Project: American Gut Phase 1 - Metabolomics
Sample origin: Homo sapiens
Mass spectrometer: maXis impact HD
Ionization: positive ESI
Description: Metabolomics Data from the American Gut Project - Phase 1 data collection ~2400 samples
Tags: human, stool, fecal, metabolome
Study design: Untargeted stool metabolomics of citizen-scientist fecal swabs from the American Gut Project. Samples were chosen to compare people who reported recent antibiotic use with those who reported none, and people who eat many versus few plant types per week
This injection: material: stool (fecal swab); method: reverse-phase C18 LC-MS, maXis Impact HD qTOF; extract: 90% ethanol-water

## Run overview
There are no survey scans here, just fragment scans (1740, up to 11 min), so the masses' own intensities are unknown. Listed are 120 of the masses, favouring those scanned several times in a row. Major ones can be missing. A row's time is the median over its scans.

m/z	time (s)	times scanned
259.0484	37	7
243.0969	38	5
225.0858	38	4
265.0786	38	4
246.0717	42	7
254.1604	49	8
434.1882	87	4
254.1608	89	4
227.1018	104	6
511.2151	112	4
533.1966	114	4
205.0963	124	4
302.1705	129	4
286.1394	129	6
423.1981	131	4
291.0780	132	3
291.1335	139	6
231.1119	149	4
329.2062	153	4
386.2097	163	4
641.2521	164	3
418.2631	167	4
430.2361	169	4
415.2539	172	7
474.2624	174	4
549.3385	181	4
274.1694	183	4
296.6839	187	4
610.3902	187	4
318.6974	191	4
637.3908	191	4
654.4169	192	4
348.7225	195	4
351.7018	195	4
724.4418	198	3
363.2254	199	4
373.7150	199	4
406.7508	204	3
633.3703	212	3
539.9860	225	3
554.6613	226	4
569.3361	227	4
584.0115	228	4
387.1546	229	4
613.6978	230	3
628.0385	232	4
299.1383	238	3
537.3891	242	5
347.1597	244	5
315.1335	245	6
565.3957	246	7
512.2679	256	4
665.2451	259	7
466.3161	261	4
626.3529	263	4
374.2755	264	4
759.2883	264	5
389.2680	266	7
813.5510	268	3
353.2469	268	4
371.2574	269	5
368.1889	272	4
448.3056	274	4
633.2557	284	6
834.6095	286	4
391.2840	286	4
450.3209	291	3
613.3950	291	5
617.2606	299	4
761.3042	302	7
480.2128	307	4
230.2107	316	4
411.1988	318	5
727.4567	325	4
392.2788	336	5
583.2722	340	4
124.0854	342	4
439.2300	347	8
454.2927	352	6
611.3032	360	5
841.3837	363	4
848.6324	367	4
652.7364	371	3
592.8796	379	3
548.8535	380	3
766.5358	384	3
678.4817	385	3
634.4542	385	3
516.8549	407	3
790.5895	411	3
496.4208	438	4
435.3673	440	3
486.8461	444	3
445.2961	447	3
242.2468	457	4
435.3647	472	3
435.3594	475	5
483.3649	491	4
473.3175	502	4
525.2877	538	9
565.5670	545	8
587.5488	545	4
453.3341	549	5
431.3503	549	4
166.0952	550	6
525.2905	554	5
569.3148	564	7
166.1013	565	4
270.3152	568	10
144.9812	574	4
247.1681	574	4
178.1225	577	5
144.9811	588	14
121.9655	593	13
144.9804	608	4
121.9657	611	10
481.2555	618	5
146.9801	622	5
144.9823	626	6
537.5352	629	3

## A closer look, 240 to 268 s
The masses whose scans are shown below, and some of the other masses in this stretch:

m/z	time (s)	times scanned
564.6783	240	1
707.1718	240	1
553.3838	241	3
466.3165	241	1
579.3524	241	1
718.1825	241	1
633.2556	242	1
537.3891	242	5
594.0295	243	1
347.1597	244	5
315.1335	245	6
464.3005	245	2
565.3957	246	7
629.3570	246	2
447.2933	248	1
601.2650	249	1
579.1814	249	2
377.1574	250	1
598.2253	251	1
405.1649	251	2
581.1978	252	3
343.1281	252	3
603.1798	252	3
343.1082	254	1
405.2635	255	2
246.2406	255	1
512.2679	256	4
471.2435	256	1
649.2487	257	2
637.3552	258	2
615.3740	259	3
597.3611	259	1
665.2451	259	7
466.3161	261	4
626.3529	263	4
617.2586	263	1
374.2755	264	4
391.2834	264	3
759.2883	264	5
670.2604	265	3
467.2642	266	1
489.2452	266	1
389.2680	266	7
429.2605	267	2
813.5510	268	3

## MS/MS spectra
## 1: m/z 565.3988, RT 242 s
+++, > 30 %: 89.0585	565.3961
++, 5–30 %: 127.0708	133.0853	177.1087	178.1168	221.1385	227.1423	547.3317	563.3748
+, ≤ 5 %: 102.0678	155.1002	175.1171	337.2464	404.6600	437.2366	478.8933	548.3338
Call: Fragments with one fitting formula: 89.0585 C4H9O2+. Possible markers: 89.0585 (polyethylene glycol unit).

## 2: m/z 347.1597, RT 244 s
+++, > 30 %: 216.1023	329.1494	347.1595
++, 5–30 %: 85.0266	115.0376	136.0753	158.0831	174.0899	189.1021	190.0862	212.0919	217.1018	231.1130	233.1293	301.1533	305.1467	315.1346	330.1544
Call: Ion C18H23N2O5+, likely [M+H]+ of C18H22N2O5; structure open. (p = 0.93).
Assigned peaks:
- m/z 115.0376 C5H7O3+
- m/z 136.0753 C8H10NO+
- m/z 158.0831 C10H10N2+•
- m/z 174.0899 C11H12NO+
- m/z 189.1021 C11H13N2O+
- m/z 190.0862 C11H12NO2+
- m/z 212.0919 C10H14NO4+
- m/z 231.1130 C13H15N2O2+
- m/z 301.1533 C17H21N2O3+ (loss of CH2O2)
- m/z 305.1467 C16H21N2O4+ (loss of C2H2O)
- m/z 329.1494 C18H21N2O4+ (loss of H2O)
- m/z 347.1595 C18H23N2O5+ precursor

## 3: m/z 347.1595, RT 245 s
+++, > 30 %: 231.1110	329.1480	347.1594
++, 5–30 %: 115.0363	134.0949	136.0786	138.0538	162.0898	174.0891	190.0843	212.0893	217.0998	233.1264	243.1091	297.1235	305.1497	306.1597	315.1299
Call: Ion formula probably C18H23N2O5+. (p = 0.61).
Assigned peaks:
- m/z 134.0949 C9H12N+
- m/z 138.0538 C7H8NO2+
- m/z 162.0898 C10H12NO+
- m/z 190.0843 C11H12NO2+
- m/z 217.0998 C17H13+
- m/z 231.1110 C13H15N2O2+
- m/z 233.1264 C13H17N2O2+
- m/z 243.1091 C11H17NO5+•
- m/z 297.1235 C17H17N2O3+
- m/z 305.1497 C16H21N2O4+ (loss of C2H2O)
- m/z 329.1480 C18H21N2O4+ (loss of H2O)
- m/z 347.1594 C18H23N2O5+ precursor

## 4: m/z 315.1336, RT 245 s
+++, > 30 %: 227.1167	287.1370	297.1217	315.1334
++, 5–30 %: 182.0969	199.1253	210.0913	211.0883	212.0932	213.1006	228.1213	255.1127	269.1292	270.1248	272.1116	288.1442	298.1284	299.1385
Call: Ion formula C17H19N2O4+; adduct and structure open. (p = 1.00).
Assigned peaks:
- m/z 210.0913 C14H12NO+
- m/z 212.0932 C13H12N2O+•
- m/z 213.1006 C13H13N2O+
- m/z 227.1167 C14H15N2O+ (loss of C3H4O3)
- m/z 255.1127 C15H15N2O2+ (loss of C2H4O2)
- m/z 287.1370 C16H19N2O3+ (loss of CO)
- m/z 297.1217 C17H17N2O3+ (loss of H2O)
- m/z 298.1284 C17H18N2O3+•
- m/z 315.1334 C17H19N2O4+ precursor

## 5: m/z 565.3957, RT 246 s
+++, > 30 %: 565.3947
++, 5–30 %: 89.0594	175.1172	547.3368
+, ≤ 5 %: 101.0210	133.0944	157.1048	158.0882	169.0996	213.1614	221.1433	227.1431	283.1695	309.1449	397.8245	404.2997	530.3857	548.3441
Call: Fragments with one fitting formula: 169.0996 C13H13+, 89.0594 C4H9O2+. Possible markers: 89.0594 (polyethylene glycol unit).

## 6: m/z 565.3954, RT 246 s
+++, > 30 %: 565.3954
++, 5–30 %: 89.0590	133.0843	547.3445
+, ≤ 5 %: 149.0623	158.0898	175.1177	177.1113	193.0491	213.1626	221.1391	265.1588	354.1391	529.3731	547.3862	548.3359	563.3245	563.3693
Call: Neutral losses: 2 H2O to 529.3731. Fragments with one fitting formula: 89.0590 C4H9O2+. Possible markers: 89.0590 (polyethylene glycol unit).

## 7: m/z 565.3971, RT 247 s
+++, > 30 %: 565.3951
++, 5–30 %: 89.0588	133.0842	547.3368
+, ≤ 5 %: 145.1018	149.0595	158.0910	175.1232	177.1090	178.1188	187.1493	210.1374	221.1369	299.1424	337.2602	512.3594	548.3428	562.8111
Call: Fragments with one fitting formula: 158.0910 C6H12N3O2+, 89.0588 C4H9O2+. Possible markers: 89.0588 (polyethylene glycol unit).

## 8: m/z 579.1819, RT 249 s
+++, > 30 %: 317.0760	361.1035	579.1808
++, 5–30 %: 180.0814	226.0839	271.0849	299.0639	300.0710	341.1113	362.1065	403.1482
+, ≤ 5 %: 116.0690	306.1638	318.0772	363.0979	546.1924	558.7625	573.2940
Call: Ion C26H31N2O13+, likely [M+H]+ of C26H30N2O13; structure open. (p = 0.94). Likely class: Organooxygen compounds.
Assigned peaks:
- m/z 226.0839 C14H12NO2+
- m/z 271.0849 C18H11N2O+
- m/z 299.0639 C15H11N2O5+
- m/z 300.0710 C12H14NO8+
- m/z 317.0760 C15H13N2O6+
- m/z 341.1113 C18H17N2O5+
- m/z 403.1482 C20H23N2O7+
- m/z 579.1808 C26H31N2O13+ precursor
Ranked candidates for C26H30N2O13 [M+H]+:
- Cc1nc(C)c(C(=O)OC(C)C)c(-c2cccc([N+](=O)[O-])c2)c1C(=O)OCCOC1OC(C(=O)O)C(O)C(O)C1O (in silico): 19%
- not listed: 81%

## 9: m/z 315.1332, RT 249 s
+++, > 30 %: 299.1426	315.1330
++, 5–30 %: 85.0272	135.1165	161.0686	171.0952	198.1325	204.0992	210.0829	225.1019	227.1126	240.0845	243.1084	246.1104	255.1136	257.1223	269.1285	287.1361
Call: Ion C17H19N2O4+, likely [M+H]+ of C17H18N2O4; structure open.

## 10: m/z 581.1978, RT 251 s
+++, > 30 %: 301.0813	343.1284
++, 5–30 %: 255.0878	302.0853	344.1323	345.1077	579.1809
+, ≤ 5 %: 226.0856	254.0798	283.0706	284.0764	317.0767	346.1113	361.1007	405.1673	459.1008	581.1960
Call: Tentative formulas, best first: C26H33N2O13+ 0.20.

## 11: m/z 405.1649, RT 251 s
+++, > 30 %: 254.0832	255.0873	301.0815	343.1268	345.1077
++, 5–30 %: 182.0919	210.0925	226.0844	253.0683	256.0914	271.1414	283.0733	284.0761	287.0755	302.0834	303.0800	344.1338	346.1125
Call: Ion C20H25N2O7+, likely [M+H]+ of C20H24N2O7; structure open. (p = 0.96). Likely class: Benzene and substituted derivatives.
Assigned peaks:
- m/z 182.0919 C10H14O3+•
- m/z 226.0844 C14H12NO2+
- m/z 253.0683 C12H13O6+
- m/z 254.0832 C18H10N2+•
- m/z 255.0873 C15H13NO3+•
- m/z 271.1414 C16H19N2O2+
- m/z 284.0761 C12H14NO7+
- m/z 301.0815 C15H13N2O5+
- m/z 343.1268 C18H19N2O5+ (loss of C2H6O2)
- m/z 344.1338 C18H20N2O5+•
- m/z 345.1077 C17H17N2O6+ (loss of C3H8O)
Ranked candidates for C20H24N2O7 [M+H]+:
- CC1=C(C(=O)OCCO)C(c2cccc([N+](=O)[O-])c2)C(C(=O)OC(C)C)=C(C)N1: 18%
- CCCOC(=O)C1=C(C)NC(C)=C(C(=O)OCCO)C1c1cccc([N+](=O)[O-])c1 (in silico): 3%
- not listed: 79%

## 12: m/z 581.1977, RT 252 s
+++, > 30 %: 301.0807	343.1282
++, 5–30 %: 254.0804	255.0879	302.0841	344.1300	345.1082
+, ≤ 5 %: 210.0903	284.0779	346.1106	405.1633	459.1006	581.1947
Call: Tentative formulas, best first: C26H33N2O13+ 0.20.

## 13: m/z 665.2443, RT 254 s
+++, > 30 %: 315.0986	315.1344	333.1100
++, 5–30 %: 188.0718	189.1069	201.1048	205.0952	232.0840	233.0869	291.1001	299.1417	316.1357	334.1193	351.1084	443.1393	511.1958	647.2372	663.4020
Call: Ion C28H35F2N8O9+; neutral C28H34F2N8O9, RDBE 15; structure open.
Assigned peaks:
- m/z 647.2372 C28H33F2N8O8+ (loss of H2O)

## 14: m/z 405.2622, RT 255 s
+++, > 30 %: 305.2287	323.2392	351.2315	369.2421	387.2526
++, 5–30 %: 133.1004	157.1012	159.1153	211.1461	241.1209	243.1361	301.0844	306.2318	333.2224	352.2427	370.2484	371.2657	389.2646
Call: Ion formula C24H37O5+; adduct and structure open. (p = 1.00). Likely class: Steroids and steroid derivatives.
Assigned peaks:
- m/z 133.1004 C10H13+
- m/z 157.1012 C12H13+
- m/z 159.1153 C12H15+
- m/z 211.1461 C16H19+
- m/z 243.1361 C16H19O2+
- m/z 351.2315 C24H31O2+ (loss of 3 H2O)
- m/z 369.2421 C24H33O3+ (loss of 2 H2O)
- m/z 387.2526 C24H35O4+ (loss of H2O)

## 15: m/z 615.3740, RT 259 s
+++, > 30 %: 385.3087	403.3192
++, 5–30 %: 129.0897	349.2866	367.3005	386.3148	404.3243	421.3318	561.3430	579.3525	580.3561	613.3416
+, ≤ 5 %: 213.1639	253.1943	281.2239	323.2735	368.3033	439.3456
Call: Ion C32H55O11+, likely [M+H]+ of C32H54O11; structure open. (p = 0.96). Likely class: Steroids and steroid derivatives.
Assigned peaks:
- m/z 129.0897 C7H13O2+
- m/z 253.1943 C19H25+
- m/z 385.3087 C26H41O2+
- m/z 403.3192 C26H43O3+
- m/z 579.3525 C32H51O9+ (loss of 2 H2O)

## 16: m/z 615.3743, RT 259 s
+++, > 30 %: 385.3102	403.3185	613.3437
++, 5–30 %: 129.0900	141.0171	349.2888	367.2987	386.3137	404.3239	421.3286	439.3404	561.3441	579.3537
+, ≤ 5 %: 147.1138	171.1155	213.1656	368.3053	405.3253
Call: Ion C32H55O11+, likely [M+H]+ of C32H54O11; structure open. (p = 0.95). Likely class: Steroids and steroid derivatives.
Assigned peaks:
- m/z 129.0900 C7H13O2+
- m/z 141.0171 C6H5O4+
- m/z 171.1155 C13H15+
- m/z 385.3102 C26H41O2+
- m/z 403.3185 C26H43O3+
- m/z 421.3286 C26H45O4+
- m/z 439.3404 C26H47O5+

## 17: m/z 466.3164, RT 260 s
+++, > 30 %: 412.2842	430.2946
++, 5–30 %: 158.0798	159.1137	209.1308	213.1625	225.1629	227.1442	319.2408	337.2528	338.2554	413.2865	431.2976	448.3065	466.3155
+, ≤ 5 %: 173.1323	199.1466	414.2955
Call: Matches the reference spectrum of glycocholic acid. Formula C26H43NO6, ion [M+H]+, structure CC(CCC(=O)NCC(=O)O)C1CCC2C3C(O)CC4CC(O)CCC4(C)C3CC(O)C12C. (Steroids and steroid derivatives).
Assigned peaks:
- m/z 158.0798 C7H12NO3+ (piece *C(C)CCC(=O)NCC(=O)O)
- m/z 173.1323 C13H17+
- m/z 199.1466 C15H19+
- m/z 209.1308 C16H17+
- m/z 213.1625 C16H21+
- m/z 225.1629 C17H21+
- m/z 319.2408 C24H31+
- m/z 337.2528 C24H33O+
- m/z 412.2842 C26H38NO3+ (loss of 3 H2O)
- m/z 430.2946 C26H40NO4+ (loss of 2 H2O)
- m/z 466.3155 C26H44NO6+ precursor

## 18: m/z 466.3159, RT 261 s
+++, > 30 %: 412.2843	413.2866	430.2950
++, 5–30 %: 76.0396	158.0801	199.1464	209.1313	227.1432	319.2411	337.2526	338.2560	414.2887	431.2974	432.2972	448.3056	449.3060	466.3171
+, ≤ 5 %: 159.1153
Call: [M+H]+, C26H43NO6, CC(CCC(=O)NCC(=O)O)C1CCC2C3C(O)CC4CC(O)CCC4(C)C3CC(O)C12C, glycocholic acid [level 2]. Belongs to Lipids and lipid-like molecules > Steroids and steroid derivatives.
Assigned peaks:
- m/z 158.0801 C7H12NO3+ (piece *C(C)CCC(=O)NCC(=O)O)
- m/z 159.1153 C12H15+
- m/z 199.1464 C15H19+
- m/z 209.1313 C16H17+
- m/z 227.1432 C16H19O+
- m/z 319.2411 C24H31+
- m/z 337.2526 C24H33O+
- m/z 412.2843 C26H38NO3+ (loss of 3 H2O)
- m/z 430.2950 C26H40NO4+ (loss of 2 H2O)
- m/z 448.3056 C26H42NO5+ (loss of H2O)
- m/z 466.3171 C26H44NO6+ precursor

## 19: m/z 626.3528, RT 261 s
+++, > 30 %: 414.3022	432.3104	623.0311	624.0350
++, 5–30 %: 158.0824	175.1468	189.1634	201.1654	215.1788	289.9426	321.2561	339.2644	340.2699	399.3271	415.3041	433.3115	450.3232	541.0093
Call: Ion C32H52NO11+, likely [M+H]+ of C32H51NO11; structure open.

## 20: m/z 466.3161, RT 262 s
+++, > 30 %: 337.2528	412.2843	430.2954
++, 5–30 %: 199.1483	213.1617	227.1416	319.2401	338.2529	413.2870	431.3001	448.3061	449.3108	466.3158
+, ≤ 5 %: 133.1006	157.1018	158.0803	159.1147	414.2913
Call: C26H43NO6, seen as [M+H]+. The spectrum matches glycocholic acid, O=C(O)CNC(=O)CCC(C)C1CCC2C3C(O)CC4CC(O)CCC4(C)C3CC(O)C12C (MSI level 2). (Lipids and lipid-like molecules / Steroids and steroid derivatives).
Assigned peaks:
- m/z 158.0803 C7H12NO3+ (piece *C(C)CCC(=O)NCC(=O)O)
- m/z 199.1483 C15H19+
- m/z 213.1617 C16H21+
- m/z 227.1416 C16H19O+
- m/z 319.2401 C24H31+
- m/z 337.2528 C24H33O+
- m/z 338.2529 C16H36NO6+
- m/z 412.2843 C26H38NO3+ (loss of 3 H2O)
- m/z 430.2954 C26H40NO4+ (loss of 2 H2O)
- m/z 448.3061 C26H42NO5+ (loss of H2O)
- m/z 466.3158 C26H44NO6+ precursor

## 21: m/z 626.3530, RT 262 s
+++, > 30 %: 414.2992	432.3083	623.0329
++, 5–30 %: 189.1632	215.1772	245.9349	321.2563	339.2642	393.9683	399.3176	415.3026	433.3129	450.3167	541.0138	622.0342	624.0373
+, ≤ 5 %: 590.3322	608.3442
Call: Ion C32H52NO11+, likely [M+H]+ of C32H51NO11; structure open.

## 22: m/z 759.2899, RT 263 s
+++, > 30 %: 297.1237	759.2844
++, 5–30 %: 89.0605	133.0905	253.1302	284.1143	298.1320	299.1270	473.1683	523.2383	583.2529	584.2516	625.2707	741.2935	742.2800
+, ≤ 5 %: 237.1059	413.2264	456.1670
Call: Ion formula probably C39H43N4O12+. A better scan would help confirm this. (p = 0.75).
Assigned peaks:
- m/z 237.1059 C8H17N2O6+
- m/z 253.1302 C13H19NO4+•
- m/z 284.1143 C16H16N2O3+•
- m/z 297.1237 C20H15N3+•
- m/z 298.1320 C20H16N3+
- m/z 456.1670 C30H22N3O2+
- m/z 473.1683 C27H25N2O6+
- m/z 583.2529 C33H35N4O6+
- m/z 584.2516 C37H34N3O4+
- m/z 742.2800 C39H42N4O11+•
- m/z 759.2844 C39H43N4O12+ precursor

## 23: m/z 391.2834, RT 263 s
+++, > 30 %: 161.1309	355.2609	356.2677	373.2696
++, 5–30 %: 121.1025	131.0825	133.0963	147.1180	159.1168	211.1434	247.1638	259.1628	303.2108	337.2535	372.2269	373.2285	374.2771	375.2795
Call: Ion formula C24H39O4+; adduct and structure open. A better scan would help confirm this.

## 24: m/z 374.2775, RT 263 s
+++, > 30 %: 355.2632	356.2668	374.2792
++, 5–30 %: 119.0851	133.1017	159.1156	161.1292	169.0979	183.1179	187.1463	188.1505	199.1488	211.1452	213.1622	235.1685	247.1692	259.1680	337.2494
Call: Fragments with one fitting formula: 159.1156 C12H15+, 119.0851 C9H11+.

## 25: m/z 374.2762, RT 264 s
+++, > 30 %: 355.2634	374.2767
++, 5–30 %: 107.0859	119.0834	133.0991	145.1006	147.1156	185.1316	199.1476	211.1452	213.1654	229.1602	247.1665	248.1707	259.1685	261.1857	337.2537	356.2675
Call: Fragments with one fitting formula: 147.1156 C11H15+, 145.1006 C11H13+, 107.0859 C8H11+.

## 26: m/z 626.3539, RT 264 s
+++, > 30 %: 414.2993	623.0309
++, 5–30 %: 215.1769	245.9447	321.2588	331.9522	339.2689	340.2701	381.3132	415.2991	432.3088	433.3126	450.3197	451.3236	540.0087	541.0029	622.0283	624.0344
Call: Ion C32H52NO11+, likely [M+H]+ of C32H51NO11; structure open. (p = 0.93). Likely class: Steroids and steroid derivatives.
Assigned peaks:
- m/z 381.3132 C27H41O+
- m/z 414.2993 C26H40NO3+
- m/z 415.2991 C30H39O+
- m/z 432.3088 C26H42NO4+
- m/z 450.3197 C26H44NO5+
- m/z 451.3236 C23H47O8+
Ranked candidates for C32H51NO11 [M+H]+:
- Glycochenodeoxycholic acid 3-glucuronide, CC(CCC(=O)NCC(=O)O)C1CCC2C3C(O)CC4CC(OC5OC(C(=O)O)C(O)C(O)C5O)CCC4(C)C3CCC12C: 23%
- CC(CCC(=O)NCC(=O)O)C1CCC2C3CCC4CC(OC5OC(C(=O)O)C(O)C(O)C5O)CCC4(C)C3CC(O)C12C (in silico): 8%
- not listed: 69%

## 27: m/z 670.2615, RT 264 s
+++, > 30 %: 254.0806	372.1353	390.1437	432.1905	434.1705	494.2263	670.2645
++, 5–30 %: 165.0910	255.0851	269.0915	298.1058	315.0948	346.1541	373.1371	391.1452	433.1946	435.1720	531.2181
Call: Neutral losses: C6H8O6 to 494.2263, C12H20O10 to 346.1541. Fragments with one fitting formula: 165.0910 C10H13O2+.

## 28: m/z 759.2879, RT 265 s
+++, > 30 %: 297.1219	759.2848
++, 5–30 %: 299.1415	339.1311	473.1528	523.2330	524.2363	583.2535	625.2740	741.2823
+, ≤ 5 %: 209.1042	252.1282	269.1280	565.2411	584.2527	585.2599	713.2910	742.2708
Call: Ion formula probably C39H43N4O12+. (p = 0.77). Likely class: Tetrapyrroles and derivatives. A better scan would help confirm this.
Assigned peaks:
- m/z 269.1280 C16H17N2O2+
- m/z 297.1219 C17H17N2O3+
- m/z 299.1415 C22H19O+
- m/z 339.1311 C19H19N2O4+
- m/z 473.1528 C23H25N2O9+
- m/z 524.2363 C28H34N3O7+
- m/z 583.2535 C33H35N4O6+
- m/z 584.2527 C37H34N3O4+
- m/z 759.2848 C39H43N4O12+ precursor

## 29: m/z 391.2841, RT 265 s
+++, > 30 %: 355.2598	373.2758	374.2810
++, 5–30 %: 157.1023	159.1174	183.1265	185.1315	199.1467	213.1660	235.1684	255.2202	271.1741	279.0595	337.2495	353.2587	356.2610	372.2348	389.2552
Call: Ion formula C24H39O4+; adduct and structure open. (p = 1.00). Likely class: Steroids and steroid derivatives.
Assigned peaks:
- m/z 185.1315 C14H17+
- m/z 199.1467 C15H19+
- m/z 235.1684 C15H23O2+
- m/z 337.2495 C24H33O+ (loss of 3 H2O)
- m/z 355.2598 C24H35O2+ (loss of 2 H2O)

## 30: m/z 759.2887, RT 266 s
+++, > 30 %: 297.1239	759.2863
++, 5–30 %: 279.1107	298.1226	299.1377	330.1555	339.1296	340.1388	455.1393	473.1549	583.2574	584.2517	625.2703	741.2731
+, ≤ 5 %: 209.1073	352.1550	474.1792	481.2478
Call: Ion formula probably C39H43N4O12+. (p = 0.78). Likely class: Tetrapyrroles and derivatives.
Assigned peaks:
- m/z 209.1073 C14H13N2+
- m/z 279.1107 C17H15N2O2+
- m/z 297.1239 C20H15N3+•
- m/z 299.1377 C17H19N2O3+
- m/z 330.1555 C18H22N2O4+•
- m/z 340.1388 C16H22NO7+
- m/z 455.1393 C18H23N4O10+
- m/z 474.1792 C30H24N3O3+
- m/z 584.2517 C37H34N3O4+
- m/z 741.2731 C39H41N4O11+ (loss of H2O)
- m/z 759.2863 C39H43N4O12+ precursor

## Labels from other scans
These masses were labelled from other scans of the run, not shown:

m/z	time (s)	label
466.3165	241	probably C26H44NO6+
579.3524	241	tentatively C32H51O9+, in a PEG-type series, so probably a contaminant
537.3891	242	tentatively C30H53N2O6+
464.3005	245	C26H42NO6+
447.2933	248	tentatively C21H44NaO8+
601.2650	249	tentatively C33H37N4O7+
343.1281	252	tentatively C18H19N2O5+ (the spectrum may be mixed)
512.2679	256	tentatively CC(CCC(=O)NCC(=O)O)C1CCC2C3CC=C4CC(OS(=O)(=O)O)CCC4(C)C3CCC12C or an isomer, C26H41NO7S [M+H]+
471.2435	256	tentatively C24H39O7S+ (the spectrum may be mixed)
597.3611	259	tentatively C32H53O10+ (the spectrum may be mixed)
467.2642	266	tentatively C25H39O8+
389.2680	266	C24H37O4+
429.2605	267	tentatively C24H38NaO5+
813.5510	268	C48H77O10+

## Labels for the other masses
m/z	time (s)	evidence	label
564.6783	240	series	likely an ethoxylated polymer, in a series with steps of C2H4O
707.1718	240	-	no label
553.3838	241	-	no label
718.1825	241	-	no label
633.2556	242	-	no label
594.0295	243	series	likely an ethoxylated polymer, in a series with steps of C2H4O
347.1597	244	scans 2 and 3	probably C18H22N2O5 [M+H]+
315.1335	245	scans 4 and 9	probably C17H18N2O4 [M+H]+
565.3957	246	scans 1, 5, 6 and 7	no label
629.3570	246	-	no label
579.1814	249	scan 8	probably C26H30N2O13 [M+H]+
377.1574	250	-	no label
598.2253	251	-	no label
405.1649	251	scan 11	probably C20H24N2O7 [M+H]+
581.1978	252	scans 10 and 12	no label
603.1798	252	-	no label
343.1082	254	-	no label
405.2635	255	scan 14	C24H37O5+
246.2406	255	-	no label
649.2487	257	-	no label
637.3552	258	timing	probably [M+Na]+ of the molecule that gives 615.3740 (C32H54O11)
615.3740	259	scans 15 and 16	probably C32H54O11 [M+H]+
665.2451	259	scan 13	C28H35F2N8O9+
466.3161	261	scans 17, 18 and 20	putatively glycocholic acid, C26H43NO6 [M+H]+
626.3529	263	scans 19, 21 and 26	probably C32H51NO11 [M+H]+
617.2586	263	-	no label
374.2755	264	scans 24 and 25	no label
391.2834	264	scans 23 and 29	probably C24H39O4+
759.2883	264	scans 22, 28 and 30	tentatively C39H43N4O12+
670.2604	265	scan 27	no label
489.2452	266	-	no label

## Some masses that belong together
- At 259 s, 2 masses probably come from one molecule, C32H54O11: 615.3740 [M+H]+ and 637.3552 [M+Na]+.